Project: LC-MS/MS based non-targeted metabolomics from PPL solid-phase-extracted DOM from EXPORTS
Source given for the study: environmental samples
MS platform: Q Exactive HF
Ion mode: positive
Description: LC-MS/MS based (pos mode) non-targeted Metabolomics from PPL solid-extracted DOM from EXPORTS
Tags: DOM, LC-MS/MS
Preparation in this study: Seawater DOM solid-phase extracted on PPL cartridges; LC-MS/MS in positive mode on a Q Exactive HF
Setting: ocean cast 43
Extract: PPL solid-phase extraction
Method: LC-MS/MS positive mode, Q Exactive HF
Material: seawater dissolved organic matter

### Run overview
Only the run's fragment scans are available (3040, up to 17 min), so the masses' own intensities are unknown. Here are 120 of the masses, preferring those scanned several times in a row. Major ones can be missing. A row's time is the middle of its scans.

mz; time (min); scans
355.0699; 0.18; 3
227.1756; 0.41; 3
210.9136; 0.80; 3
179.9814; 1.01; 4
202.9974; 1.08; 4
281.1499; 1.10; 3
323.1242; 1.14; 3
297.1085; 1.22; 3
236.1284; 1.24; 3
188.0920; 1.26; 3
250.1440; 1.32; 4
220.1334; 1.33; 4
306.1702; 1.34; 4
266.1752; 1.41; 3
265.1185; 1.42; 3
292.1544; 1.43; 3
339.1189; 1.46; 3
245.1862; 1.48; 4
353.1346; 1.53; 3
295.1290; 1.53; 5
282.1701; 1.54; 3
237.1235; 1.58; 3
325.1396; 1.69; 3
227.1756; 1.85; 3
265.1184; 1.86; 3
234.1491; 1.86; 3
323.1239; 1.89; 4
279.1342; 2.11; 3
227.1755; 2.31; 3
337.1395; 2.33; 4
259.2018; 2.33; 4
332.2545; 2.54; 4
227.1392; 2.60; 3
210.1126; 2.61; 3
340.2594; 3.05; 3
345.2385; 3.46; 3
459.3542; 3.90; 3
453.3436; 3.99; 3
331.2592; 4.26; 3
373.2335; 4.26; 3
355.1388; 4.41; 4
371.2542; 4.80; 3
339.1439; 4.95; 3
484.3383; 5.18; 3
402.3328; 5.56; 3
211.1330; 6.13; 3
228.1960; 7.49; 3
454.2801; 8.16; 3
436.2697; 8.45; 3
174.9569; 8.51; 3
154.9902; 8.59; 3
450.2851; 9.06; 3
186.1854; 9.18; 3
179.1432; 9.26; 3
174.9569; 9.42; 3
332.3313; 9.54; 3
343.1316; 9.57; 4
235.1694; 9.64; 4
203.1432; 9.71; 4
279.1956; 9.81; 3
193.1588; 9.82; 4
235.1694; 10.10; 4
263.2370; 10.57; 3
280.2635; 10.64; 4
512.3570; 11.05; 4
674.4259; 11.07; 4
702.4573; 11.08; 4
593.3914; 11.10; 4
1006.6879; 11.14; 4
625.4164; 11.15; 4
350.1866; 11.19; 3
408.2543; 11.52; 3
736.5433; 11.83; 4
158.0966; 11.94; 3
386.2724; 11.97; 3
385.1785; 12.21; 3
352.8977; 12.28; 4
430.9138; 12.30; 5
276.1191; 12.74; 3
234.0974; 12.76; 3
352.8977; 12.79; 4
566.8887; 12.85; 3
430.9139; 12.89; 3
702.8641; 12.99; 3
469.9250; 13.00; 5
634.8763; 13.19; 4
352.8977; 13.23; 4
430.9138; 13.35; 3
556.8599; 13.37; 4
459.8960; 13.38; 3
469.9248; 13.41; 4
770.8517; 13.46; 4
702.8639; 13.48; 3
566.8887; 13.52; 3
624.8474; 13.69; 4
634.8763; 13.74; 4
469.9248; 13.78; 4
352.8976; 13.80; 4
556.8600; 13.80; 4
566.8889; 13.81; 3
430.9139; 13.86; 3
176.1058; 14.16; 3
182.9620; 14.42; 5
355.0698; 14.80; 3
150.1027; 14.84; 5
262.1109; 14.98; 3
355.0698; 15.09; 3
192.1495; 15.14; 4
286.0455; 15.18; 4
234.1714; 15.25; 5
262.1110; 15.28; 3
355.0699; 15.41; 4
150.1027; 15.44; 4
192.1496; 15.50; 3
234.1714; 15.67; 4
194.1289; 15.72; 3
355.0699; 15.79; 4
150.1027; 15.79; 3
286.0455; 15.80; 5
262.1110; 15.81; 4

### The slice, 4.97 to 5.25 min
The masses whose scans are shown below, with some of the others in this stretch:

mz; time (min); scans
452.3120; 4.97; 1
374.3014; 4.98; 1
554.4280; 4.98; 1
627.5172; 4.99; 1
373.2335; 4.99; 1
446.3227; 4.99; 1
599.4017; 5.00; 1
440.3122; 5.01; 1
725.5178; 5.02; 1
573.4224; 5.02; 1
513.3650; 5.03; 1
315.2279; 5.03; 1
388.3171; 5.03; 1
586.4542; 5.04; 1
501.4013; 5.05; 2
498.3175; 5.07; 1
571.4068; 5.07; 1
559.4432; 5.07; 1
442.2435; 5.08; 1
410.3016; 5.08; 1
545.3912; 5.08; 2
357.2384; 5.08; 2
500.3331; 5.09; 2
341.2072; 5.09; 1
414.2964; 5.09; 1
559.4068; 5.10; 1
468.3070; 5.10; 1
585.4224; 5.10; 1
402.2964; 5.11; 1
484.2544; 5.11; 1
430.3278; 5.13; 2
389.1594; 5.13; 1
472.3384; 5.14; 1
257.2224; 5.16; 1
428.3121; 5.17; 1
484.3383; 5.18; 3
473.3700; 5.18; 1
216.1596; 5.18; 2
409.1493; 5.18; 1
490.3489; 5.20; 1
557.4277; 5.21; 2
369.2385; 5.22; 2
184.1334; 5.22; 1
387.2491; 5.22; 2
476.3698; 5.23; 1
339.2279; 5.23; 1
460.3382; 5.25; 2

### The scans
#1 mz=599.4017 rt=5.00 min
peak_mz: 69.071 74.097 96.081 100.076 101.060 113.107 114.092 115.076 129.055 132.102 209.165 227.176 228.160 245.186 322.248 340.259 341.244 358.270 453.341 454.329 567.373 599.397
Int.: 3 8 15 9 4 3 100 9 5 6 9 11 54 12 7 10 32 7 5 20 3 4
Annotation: [M+H]+ of C30H54N4O8; best candidate, uncertain: O=C(O)CCCCCNC(=O)CCCCCNC(=O)CCCCCNC(=O)CCCCCNC(=O)CCCCC(=O)O. Estimated probability 0.51. Class: Fatty Acyls.
Chance of each structure for C30H54N4O8 [M+H]+: O=C(O)CCCCCNC(=O)CCCCCNC(=O)CCCCCNC(=O)CCCCCNC(=O)CCCCC(=O)O: 51%; something else: 49%
Peak assignments: 74.097: C4H12N+; 96.081: C6H10N+; 100.076: C5H10NO+; 101.060: C5H9O2+; 114.092: C6H12NO+; 115.076: C6H11O2+; 129.055: C6H9O3+; 132.102: C6H14NO2+; 209.165: C12H21N2O+; 227.176: C12H23N2O2+; 228.160: C12H22NO3+; 245.186: C12H25N2O3+; 454.329: C24H44N3O5+ loss of C6H11NO3; 599.397: C30H55N4O8+ precursor

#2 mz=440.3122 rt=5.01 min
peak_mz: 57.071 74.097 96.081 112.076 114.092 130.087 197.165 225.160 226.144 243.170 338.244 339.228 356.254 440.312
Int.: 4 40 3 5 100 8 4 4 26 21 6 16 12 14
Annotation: The ion is C23H42N3O5+. Estimated probability 0.97.
Peak assignments: 74.097: C4H12N+; 112.076: C6H10NO+; 114.092: C6H12NO+; 130.087: C6H12NO2+; 197.165: C11H21N2O+; 225.160: C12H21N2O2+; 226.144: C12H20NO3+; 243.170: C12H23N2O3+ loss of C11H19NO2; 440.312: C23H42N3O5+ precursor

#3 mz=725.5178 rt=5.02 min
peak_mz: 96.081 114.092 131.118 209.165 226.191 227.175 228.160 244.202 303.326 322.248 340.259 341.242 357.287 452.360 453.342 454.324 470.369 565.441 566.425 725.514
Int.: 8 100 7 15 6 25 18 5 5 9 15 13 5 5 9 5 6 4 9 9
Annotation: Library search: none. No confident formula. By mass alone: 114.092 C6H12NO+, 96.081 C6H10N+.

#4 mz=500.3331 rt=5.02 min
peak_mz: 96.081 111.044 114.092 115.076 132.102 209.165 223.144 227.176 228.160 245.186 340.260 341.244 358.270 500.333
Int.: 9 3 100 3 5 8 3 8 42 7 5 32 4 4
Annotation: Likely formula C25H45N3O7 ([M+H]+, ion C25H46N3O7+). Estimated probability 0.99. Class: Fatty Acyls.
Chance of each structure for C25H45N3O7 [M+H]+: COC(=O)CCCCC(=O)NCCCCCC(=O)NCCCCCC(=O)NCCCCCC(=O)O (in silico): 13%; something else: 87%
Peak assignments: 96.081: C6H10N+; 114.092: C6H12NO+; 132.102: C6H14NO2+; 209.165: C12H21N2O+; 227.176: C12H23N2O2+; 228.160: C12H22NO3+; 245.186: C12H25N2O3+; 500.333: C25H46N3O7+ precursor

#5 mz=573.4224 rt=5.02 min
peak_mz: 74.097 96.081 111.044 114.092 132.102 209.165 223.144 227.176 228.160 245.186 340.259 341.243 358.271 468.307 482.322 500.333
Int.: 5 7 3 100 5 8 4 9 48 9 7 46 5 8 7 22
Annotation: Likely formula C29H53N3O7 ([M+NH4]+, ion C29H57N4O7+). A better scan would help confirm this. Estimated probability 0.76.
Chance of each structure for C29H53N3O7 [M+NH4]+: COC(=O)CCCCCNC(=O)CCCCCNC(=O)CCCCCNC(=O)CCCCC(=O)OC(C)(C)C (in silico): 11%; something else: 89%
Peak assignments: 74.097: C4H12N+; 96.081: C6H10N+; 114.092: C6H12NO+; 132.102: C6H14NO2+; 209.165: C12H21N2O+; 223.144: C12H19N2O2+; 227.176: C12H23N2O2+; 228.160: C12H22NO3+; 358.271: C18H36N3O4+

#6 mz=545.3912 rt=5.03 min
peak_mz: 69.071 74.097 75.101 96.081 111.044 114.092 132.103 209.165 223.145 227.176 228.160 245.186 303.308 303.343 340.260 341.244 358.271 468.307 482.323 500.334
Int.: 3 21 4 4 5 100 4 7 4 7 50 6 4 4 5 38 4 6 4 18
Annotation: Tentative composition C27H53N4O7+. Another ion of the same compound would help confirm this. Estimated probability 0.88.
Peak assignments: 74.097: C4H12N+; 96.081: C6H10N+; 111.044: C6H7O2+; 114.092: C6H12NO+; 209.165: C12H21N2O+; 223.145: C12H19N2O2+; 227.176: C12H23N2O2+; 228.160: C12H22NO3+; 340.260: C18H34N3O3+; 341.244: C18H33N2O4+; 358.271: C18H36N3O4+ loss of C9H17NO3; 500.334: C25H46N3O7+ loss of C2H7N

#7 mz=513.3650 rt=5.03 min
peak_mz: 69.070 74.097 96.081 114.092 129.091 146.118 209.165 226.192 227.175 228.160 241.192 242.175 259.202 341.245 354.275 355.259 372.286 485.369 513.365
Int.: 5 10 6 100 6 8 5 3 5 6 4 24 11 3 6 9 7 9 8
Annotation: Likely formula C26H48N4O6 ([M+H]+, ion C26H49N4O6+). Estimated probability 0.87.
Chance of each structure for C26H48N4O6 [M+H]+: CC(=O)NCCCCCC(=O)NCCCCCC(=O)NCCCCCC(=O)NCCCCCC(=O)O: 16%; COC(=O)CCCCCNC(=O)CCCCCNC(=O)CCCCCNC(=O)CCCCCNC=O (in silico): 14%; something else: 70%
Peak assignments: 69.070: C5H9+; 74.097: C4H12N+; 96.081: C6H10N+; 114.092: C6H12NO+; 129.091: C7H13O2+; 146.118: C7H16NO2+; 209.165: C12H21N2O+; 228.160: C12H22NO3+; 242.175: C13H24NO3+; 259.202: C13H27N2O3+; 372.286: C19H38N3O4+ loss of C7H11NO2; 513.365: C26H49N4O6+ precursor

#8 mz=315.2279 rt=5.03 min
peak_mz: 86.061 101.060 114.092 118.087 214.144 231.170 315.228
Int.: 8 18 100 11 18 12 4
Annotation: Likely formula C16H30N2O4 ([M+H]+, ion C16H31N2O4+). Estimated probability 0.98. Class: Fatty Acyls.
Peak assignments: 86.061: C4H8NO+; 101.060: C5H9O2+; 114.092: C6H12NO+; 118.087: C5H12NO2+ loss of C11H19NO2; 214.144: C11H20NO3+ loss of C5H11NO; 231.170: C11H23N2O3+ loss of C5H8O; 315.228: C16H31N2O4+ precursor

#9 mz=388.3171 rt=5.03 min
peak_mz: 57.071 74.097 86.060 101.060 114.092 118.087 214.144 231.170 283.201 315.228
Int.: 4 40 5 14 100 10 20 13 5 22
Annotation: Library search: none. No confident formula. By mass alone: 118.087 C5H12NO2+, 114.092 C6H12NO+, 101.060 C5H9O2+, 74.097 C4H12N+.

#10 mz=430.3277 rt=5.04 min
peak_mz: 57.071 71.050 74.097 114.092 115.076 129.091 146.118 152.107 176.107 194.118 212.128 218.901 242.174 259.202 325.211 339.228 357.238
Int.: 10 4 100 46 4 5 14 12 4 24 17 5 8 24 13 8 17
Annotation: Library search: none. Candidate ion formulas, none certain: C22H44N3O5+ 0.26. By mass alone: 146.118 C7H16NO2+, 114.092 C6H12NO+, 74.097 C4H12N+.

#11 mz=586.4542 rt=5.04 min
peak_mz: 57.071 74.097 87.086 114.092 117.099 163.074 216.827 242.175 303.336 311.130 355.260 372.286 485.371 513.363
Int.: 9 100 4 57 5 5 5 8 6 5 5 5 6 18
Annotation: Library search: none. No confident formula. By mass alone: 114.092 C6H12NO+, 74.097 C4H12N+, 57.071 C4H9+.

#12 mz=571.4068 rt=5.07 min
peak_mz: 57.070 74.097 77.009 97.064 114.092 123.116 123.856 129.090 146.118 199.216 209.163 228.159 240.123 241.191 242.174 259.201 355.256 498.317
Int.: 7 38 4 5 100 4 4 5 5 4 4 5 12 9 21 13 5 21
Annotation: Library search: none. No confident formula. By mass alone: 146.118 C7H16NO2+, 114.092 C6H12NO+, 74.097 C4H12N+, 57.070 C4H9+.

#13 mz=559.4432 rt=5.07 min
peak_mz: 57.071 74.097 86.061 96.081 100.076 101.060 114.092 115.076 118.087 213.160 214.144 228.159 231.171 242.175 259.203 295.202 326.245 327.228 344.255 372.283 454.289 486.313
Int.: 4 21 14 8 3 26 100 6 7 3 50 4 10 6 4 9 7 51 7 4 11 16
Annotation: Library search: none. No confident formula. By mass alone: 118.087 C5H12NO2+, 115.076 C6H11O2+, 114.092 C6H12NO+, 101.060 C5H9O2+, 96.081 C6H10N+, 86.061 C4H8NO+, 74.097 C4H12N+.

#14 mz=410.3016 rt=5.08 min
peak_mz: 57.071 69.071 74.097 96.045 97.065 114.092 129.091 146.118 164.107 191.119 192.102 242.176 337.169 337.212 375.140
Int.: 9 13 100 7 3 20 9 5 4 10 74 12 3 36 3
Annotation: Tentative composition C22H40N3O4+. Estimated probability 0.59.
Peak assignments: 57.071: C4H9+; 69.071: C5H9+; 74.097: C4H12N+; 96.045: C5H6NO+; 114.092: C6H12NO+; 129.091: C7H13O2+; 146.118: C7H16NO2+; 164.107: C10H14NO+; 191.119: C11H15N2O+; 192.102: C11H14NO2+; 242.176: C13H24NO3+ loss of C9H16N2O

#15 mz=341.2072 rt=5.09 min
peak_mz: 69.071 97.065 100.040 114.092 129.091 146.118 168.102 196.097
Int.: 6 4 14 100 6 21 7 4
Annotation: The ion is C17H29N2O5+. Estimated probability 0.96.
Peak assignments: 69.071: C5H9+; 97.065: C6H9O+; 100.040: C4H6NO2+; 114.092: C6H12NO+; 129.091: C7H13O2+; 146.118: C7H16NO2+ loss of C10H13NO3; 168.102: C9H14NO2+ loss of C8H15NO3

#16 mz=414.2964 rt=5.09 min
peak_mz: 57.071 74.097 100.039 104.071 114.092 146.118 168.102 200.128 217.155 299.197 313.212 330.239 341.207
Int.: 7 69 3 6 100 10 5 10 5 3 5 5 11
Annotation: Likely formula C21H39N3O5 ([M+H]+, ion C21H40N3O5+). Estimated probability 0.76.
Peak assignments: 57.071: C4H9+; 74.097: C4H12N+; 104.071: C4H10NO2+; 114.092: C6H12NO+; 146.118: C7H16NO2+; 168.102: C9H14NO2+; 200.128: C10H18NO3+; 217.155: C10H21N2O3+ loss of C11H19NO2

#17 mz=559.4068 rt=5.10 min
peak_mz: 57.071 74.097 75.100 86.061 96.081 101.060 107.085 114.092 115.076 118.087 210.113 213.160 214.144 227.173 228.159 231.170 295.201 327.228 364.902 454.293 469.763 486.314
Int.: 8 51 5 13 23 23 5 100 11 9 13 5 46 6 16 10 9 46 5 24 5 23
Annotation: Tentative composition C28H55N4O7+. Another ion of the same compound would help confirm this. Estimated probability 0.57.
Peak assignments: 57.071: C4H9+; 74.097: C4H12N+; 86.061: C4H8NO+; 96.081: C6H10N+; 101.060: C5H9O2+; 107.085: C8H11+; 114.092: C6H12NO+; 115.076: C6H11O2+; 118.087: C5H12NO2+; 210.113: C11H16NO3+; 213.160: C11H21N2O2+; 214.144: C11H20NO3+; 327.228: C17H31N2O4+; 454.293: C25H42O7+•

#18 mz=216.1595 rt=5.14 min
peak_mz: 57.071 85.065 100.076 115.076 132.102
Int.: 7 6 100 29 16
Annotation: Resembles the [M+H]+ spectrum of Val-C5:0 (CCCCC(=O)NC(C(=O)O)C(C)C, m/z 202.1438); the precursor differs by +CH2. So [M+H]+ of C11H21NO3. Likely change: one more CH2 (methylated form or homolog).
Peak assignments: 57.071: C4H9+ loss of C7H13NO3; 85.065: C5H9O+ loss of C6H13NO2; 100.076: C5H10NO+ loss of C6H12O2; 115.076: C6H11O2+ loss of C5H11NO; 132.102: C6H14NO2+ loss of C5H8O

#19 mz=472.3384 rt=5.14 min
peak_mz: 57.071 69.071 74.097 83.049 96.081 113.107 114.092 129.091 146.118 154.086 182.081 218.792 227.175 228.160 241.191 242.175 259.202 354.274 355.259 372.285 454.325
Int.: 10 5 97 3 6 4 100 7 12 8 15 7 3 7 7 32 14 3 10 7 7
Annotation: Likely formula C24H45N3O6 ([M+H]+, ion C24H46N3O6+). Estimated probability 0.96.
Peak assignments: 57.071: C4H9+; 69.071: C5H9+; 74.097: C4H12N+; 96.081: C6H10N+; 114.092: C6H12NO+; 129.091: C7H13O2+; 146.118: C7H16NO2+; 154.086: C8H12NO2+; 182.081: C9H12NO3+; 228.160: C12H22NO3+; 241.191: C13H25N2O2+; 242.175: C13H24NO3+; 259.202: C13H27N2O3+

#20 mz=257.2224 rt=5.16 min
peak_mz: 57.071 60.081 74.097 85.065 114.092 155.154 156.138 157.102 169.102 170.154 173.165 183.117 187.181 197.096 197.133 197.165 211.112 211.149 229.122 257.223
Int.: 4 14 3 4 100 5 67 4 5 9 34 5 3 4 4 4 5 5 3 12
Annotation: Likely formula C14H28N2O2 ([M+H]+, ion C14H29N2O2+). Estimated probability 0.94.
Chance of each structure for C14H28N2O2 [M+H]+: 6-(3-methylbutanoylamino)-N-propan-2-ylhexanamide, CC(C)CC(=O)NCCCCCC(=O)NC(C)C: 10%; something else: 90%
Peak assignments: 57.071: C4H9+; 60.081: C3H10N+ loss of C11H19NO2; 85.065: C5H9O+ loss of C9H20N2O; 114.092: C6H12NO+ loss of C8H17NO; 155.154: C9H19N2+ loss of C5H10O2; 156.138: C9H18NO+ loss of C5H11NO; 170.154: C10H20NO+ loss of C4H9NO; 173.165: C9H21N2O+ loss of C5H8O; 257.223: C14H29N2O2+ precursor

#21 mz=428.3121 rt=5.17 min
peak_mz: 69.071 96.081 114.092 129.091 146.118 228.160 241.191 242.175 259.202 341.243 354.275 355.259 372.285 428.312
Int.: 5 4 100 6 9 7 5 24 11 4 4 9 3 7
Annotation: Likely formula C22H41N3O5 ([M+H]+, ion C22H42N3O5+). Estimated probability 0.97.
Chance of each structure for C22H41N3O5 [M+H]+: CCC(=O)NCCCCCC(=O)NCCCCCC(=O)NCCCCCC(=O)OC (in silico): 17%; something else: 83%
Peak assignments: 69.071: C5H9+; 114.092: C6H12NO+; 129.091: C7H13O2+; 146.118: C7H16NO2+; 228.160: C12H22NO3+; 241.191: C13H25N2O2+ loss of C9H17NO3; 242.175: C13H24NO3+ loss of C9H18N2O2; 259.202: C13H27N2O3+ loss of C9H15NO2; 428.312: C22H42N3O5+ precursor

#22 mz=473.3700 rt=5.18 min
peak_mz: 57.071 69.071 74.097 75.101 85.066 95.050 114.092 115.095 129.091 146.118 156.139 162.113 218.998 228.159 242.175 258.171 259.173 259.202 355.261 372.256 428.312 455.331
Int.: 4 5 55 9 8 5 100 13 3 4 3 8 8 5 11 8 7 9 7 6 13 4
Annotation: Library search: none. Candidate ion formulas, none certain: C24H49N4O5+ 0.30. By mass alone: 162.113 C7H16NO3+, 114.092 C6H12NO+, 74.097 C4H12N+.

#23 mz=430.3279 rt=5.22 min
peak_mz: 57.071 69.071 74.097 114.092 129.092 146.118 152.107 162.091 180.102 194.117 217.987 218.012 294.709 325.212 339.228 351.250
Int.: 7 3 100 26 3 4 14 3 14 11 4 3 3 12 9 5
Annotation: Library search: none. Candidate ion formulas, none certain: C22H44N3O5+ 0.12. By mass alone: 114.092 C6H12NO+, 74.097 C4H12N+.

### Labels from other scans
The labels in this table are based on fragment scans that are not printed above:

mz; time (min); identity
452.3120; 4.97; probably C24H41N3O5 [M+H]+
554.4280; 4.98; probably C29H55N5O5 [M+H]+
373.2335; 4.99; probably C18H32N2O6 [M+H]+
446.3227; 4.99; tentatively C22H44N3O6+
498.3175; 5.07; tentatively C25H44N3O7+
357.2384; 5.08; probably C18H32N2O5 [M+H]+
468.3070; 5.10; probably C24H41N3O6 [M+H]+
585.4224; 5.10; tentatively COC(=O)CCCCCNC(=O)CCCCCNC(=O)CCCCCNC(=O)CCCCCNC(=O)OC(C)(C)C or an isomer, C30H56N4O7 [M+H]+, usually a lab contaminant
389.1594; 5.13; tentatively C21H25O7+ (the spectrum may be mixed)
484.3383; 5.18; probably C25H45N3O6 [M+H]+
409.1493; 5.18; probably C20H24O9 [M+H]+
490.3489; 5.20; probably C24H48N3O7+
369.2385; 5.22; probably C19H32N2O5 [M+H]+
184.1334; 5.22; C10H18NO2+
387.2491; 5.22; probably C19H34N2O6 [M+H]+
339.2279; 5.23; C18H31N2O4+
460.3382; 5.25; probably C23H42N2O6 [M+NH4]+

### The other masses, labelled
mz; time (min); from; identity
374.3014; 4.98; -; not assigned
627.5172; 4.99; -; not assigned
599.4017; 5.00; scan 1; tentatively O=C(O)CCCCCNC(=O)CCCCCNC(=O)CCCCCNC(=O)CCCCCNC(=O)CCCCC(=O)O, C30H54N4O8 [M+H]+, usually a lab contaminant
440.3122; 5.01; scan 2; C23H42N3O5+
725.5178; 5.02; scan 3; not assigned
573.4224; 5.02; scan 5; probably C29H53N3O7 [M+NH4]+
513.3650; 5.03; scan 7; probably C26H48N4O6 [M+H]+
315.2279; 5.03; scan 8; probably C16H30N2O4 [M+H]+
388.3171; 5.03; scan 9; not assigned
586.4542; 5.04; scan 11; not assigned
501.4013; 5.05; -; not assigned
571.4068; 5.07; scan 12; not assigned
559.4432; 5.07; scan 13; not assigned
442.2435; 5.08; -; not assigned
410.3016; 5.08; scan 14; tentatively C22H40N3O4+
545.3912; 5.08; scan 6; tentatively C27H53N4O7+
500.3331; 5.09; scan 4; probably C25H45N3O7 [M+H]+
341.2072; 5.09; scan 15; C17H29N2O5+
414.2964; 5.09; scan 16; probably C21H39N3O5 [M+H]+
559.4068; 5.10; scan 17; tentatively C28H55N4O7+
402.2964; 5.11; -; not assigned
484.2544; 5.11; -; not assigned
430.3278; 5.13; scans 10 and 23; not assigned
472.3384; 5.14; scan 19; probably C24H45N3O6 [M+H]+
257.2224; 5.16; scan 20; probably C14H28N2O2 [M+H]+
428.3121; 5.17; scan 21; probably C22H41N3O5 [M+H]+
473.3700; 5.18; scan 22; not assigned
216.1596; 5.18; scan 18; probably C11H21NO3 [M+H]+
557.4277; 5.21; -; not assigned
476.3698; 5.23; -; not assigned